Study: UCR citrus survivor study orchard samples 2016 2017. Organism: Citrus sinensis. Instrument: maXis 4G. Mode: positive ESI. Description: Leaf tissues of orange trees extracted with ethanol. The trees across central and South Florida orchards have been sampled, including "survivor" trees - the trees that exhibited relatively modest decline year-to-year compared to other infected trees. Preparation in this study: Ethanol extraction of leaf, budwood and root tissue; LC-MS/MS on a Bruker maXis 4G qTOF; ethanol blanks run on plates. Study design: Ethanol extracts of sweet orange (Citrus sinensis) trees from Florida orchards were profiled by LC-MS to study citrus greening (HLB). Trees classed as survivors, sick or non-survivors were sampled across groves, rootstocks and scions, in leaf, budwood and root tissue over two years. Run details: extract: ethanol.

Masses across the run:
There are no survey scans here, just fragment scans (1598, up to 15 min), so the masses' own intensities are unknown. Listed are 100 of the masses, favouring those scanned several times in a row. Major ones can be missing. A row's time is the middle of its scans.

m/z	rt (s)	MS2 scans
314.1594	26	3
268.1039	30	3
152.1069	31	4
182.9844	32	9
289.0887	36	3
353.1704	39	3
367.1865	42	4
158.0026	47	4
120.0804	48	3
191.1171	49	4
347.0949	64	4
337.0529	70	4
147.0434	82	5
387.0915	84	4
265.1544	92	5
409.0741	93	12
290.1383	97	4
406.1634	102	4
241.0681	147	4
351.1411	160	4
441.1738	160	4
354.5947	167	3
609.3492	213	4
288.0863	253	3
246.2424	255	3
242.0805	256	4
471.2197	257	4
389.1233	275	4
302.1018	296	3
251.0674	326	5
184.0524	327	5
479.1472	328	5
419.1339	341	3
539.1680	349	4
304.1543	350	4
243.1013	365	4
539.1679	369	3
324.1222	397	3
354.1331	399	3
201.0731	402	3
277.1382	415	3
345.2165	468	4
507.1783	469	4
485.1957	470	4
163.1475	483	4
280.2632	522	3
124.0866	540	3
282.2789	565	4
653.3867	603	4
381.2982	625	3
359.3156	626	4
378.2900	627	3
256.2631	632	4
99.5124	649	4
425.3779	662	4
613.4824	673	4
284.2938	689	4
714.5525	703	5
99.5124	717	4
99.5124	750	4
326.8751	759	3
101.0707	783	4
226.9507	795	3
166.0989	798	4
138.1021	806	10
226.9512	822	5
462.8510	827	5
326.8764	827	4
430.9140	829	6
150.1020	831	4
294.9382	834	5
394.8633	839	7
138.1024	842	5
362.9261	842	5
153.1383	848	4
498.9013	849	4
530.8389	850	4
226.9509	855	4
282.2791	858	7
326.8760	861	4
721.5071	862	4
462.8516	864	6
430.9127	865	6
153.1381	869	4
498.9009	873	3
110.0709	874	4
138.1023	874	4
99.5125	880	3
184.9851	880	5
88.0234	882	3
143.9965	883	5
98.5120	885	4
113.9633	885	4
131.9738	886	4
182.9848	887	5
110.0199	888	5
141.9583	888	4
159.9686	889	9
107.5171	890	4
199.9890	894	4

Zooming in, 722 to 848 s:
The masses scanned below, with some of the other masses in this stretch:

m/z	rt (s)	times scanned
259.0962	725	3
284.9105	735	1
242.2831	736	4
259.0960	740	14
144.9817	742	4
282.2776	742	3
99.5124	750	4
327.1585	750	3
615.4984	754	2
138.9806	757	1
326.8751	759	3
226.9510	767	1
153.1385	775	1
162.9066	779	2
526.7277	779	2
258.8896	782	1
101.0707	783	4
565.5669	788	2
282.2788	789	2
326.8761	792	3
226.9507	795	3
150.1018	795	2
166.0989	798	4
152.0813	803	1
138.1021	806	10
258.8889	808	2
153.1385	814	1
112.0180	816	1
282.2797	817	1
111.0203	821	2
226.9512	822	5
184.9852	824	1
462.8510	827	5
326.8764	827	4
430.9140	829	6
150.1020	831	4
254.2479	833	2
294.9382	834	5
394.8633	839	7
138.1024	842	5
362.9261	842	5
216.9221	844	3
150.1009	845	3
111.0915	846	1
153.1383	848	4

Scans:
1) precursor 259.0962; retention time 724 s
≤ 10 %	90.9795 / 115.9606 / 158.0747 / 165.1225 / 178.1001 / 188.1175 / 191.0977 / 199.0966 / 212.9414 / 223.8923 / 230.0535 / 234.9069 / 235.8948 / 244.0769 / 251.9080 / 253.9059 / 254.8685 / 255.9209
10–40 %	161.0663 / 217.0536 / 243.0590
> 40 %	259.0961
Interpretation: Ion formula probably C15H15O4+.

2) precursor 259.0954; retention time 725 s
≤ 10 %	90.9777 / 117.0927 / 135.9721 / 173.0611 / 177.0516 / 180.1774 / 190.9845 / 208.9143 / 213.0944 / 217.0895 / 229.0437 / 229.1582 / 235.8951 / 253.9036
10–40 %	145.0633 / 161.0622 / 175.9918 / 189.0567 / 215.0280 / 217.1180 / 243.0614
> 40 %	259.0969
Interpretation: Ion formula probably C15H15O4+. This scan alone may not settle the call.

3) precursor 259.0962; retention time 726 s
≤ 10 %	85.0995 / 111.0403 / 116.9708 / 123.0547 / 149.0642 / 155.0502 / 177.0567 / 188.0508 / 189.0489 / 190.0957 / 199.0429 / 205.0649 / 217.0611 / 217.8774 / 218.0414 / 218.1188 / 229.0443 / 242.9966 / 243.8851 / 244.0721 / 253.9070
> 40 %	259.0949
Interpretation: Ion formula probably C15H15O4+. This scan alone may not settle the call.

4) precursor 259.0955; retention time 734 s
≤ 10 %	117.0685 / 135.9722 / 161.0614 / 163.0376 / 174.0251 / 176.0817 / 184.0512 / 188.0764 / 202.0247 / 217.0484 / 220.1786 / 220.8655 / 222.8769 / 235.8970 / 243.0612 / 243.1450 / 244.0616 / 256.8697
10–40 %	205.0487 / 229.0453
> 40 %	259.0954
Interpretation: C15H15O4+; most likely C15H14O4 as [M+H]+. No structure assigned.

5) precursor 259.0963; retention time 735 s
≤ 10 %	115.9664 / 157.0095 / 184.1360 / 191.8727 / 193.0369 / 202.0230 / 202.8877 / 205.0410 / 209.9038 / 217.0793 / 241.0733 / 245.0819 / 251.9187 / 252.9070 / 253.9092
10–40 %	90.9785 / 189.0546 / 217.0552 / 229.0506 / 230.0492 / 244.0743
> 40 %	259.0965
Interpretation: The ion is C15H15O4+.

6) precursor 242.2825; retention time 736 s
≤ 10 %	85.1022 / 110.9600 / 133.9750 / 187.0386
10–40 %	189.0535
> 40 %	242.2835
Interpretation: Ion formula probably C16H36N+.

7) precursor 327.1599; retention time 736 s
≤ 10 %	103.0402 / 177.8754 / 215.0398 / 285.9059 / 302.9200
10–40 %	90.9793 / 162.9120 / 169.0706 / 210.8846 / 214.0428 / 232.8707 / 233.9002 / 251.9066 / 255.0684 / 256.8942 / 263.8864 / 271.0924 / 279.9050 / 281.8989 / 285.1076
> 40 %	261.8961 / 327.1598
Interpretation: Ion formula probably C20H23O4+. This scan alone may not settle the call. Much of the strong signal is not assigned to this ion.

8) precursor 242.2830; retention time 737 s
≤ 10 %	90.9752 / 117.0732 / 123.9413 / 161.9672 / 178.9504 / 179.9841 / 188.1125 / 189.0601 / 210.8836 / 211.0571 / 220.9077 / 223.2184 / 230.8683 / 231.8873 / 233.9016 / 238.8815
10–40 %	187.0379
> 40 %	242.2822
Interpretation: Ion formula probably C16H36N+. This scan alone may not settle the call.

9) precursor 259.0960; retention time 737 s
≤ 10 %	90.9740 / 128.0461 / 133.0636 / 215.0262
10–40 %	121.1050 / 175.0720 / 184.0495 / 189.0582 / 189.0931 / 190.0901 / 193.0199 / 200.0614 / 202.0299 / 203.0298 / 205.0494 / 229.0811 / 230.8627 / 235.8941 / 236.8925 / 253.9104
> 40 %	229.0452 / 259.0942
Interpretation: The ion is C15H15O4+. This scan alone may not settle the call. Much of the strong signal is not assigned to this ion.

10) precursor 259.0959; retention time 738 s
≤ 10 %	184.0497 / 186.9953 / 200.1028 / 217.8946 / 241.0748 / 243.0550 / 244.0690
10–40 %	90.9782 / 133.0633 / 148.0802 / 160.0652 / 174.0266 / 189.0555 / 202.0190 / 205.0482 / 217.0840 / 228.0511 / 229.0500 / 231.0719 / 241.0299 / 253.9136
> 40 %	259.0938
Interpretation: Ion formula probably C15H15O4+.

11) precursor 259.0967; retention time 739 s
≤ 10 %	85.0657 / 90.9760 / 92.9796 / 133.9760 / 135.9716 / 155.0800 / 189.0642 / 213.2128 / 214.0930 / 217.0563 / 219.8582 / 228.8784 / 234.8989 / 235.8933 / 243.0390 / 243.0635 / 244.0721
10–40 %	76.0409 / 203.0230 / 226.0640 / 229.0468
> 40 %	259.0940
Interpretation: The ion is C15H15O4+.

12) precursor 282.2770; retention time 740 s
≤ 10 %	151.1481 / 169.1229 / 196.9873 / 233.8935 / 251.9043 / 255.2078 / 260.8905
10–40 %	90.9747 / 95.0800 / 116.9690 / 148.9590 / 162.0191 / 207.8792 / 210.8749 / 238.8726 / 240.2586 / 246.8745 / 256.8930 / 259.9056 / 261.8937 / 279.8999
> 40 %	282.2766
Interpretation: Ion formula probably C18H36NO+. This scan alone may not settle the call. Much of the strong signal is not assigned to this ion.

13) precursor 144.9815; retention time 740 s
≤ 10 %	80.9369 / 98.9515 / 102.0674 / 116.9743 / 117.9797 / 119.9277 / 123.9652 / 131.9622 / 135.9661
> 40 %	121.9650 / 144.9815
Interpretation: Likely inorganic or metal-containing ion.

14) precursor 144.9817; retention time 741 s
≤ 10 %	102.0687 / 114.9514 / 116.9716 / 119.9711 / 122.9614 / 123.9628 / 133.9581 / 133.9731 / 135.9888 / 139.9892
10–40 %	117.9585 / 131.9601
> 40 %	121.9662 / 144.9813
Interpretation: Likely inorganic or metal-containing ion.

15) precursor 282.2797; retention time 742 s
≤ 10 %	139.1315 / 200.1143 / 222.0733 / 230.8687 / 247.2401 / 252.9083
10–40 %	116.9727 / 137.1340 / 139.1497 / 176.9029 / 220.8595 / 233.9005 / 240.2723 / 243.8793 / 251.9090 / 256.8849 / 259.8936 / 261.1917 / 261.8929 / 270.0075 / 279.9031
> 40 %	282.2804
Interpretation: Ion formula probably C18H36NO+. This scan alone may not settle the call. Much of the strong signal is not assigned to this ion.

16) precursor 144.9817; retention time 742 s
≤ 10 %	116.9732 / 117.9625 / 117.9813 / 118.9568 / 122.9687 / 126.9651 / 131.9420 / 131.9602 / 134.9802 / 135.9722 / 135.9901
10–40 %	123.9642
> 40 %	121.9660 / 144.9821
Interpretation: Likely inorganic or metal-containing ion.

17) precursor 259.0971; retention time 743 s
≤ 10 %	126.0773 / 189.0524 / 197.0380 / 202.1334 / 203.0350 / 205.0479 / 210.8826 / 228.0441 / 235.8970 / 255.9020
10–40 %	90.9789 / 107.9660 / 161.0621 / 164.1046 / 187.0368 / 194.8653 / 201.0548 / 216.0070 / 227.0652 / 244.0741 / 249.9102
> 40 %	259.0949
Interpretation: Ion formula probably C15H15O4+.

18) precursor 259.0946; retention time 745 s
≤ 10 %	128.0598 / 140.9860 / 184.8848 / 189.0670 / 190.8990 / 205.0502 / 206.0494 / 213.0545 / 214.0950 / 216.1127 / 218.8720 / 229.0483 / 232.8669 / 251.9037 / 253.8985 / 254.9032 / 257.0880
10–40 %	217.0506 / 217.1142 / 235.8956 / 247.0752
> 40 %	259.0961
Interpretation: The ion is C15H15O4+. This scan alone may not settle the call.

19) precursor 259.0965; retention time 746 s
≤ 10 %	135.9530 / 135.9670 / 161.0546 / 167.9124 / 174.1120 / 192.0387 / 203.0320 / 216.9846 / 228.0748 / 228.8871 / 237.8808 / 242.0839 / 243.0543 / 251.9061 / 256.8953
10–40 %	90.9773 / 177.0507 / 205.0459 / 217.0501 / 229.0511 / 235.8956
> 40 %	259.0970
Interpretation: Ion formula probably C15H15O4+.

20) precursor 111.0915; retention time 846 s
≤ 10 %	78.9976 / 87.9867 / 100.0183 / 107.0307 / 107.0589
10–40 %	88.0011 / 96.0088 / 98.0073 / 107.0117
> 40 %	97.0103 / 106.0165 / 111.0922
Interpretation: Ion formula probably C6H11N2+. Much of the strong signal is not assigned to this ion.

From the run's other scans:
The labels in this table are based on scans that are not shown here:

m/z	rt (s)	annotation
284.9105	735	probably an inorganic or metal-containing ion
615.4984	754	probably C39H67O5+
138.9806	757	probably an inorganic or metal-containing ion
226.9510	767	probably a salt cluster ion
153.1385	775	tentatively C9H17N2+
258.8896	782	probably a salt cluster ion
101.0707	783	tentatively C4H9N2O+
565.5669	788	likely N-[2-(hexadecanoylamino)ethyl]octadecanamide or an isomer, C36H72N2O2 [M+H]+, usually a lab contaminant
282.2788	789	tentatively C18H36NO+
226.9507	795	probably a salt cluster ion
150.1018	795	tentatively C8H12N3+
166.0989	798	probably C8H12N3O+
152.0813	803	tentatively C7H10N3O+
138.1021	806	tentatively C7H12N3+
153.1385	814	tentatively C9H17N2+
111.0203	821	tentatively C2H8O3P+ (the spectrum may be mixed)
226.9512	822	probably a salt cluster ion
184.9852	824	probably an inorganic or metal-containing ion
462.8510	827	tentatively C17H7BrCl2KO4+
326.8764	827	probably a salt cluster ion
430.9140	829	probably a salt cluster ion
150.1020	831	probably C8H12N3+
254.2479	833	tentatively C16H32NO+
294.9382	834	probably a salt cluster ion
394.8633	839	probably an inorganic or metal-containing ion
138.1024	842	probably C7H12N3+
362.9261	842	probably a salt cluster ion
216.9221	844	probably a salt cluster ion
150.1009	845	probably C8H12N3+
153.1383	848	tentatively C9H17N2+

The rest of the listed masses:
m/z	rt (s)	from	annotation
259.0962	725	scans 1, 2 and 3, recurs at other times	tentatively C15H15O4+ (perhaps background, or a peak's tail)
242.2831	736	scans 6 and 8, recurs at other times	tentatively C16H36N+ (perhaps background, or a peak's tail)
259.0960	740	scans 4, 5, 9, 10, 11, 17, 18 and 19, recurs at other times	probably C15H14O4 [M+H]+ (perhaps background, or a peak's tail)
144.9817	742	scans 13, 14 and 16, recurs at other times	probably an inorganic or metal-containing ion (perhaps background, or a peak's tail)
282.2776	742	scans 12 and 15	tentatively C18H36NO+ (the spectrum may be mixed)
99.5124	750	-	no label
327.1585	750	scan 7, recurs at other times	tentatively C20H23O4+ (the spectrum may be mixed) (perhaps background, or a peak's tail)
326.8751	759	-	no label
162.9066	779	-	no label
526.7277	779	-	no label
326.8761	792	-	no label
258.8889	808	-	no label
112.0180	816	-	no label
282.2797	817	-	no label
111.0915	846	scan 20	tentatively C6H11N2+ (the spectrum may be mixed)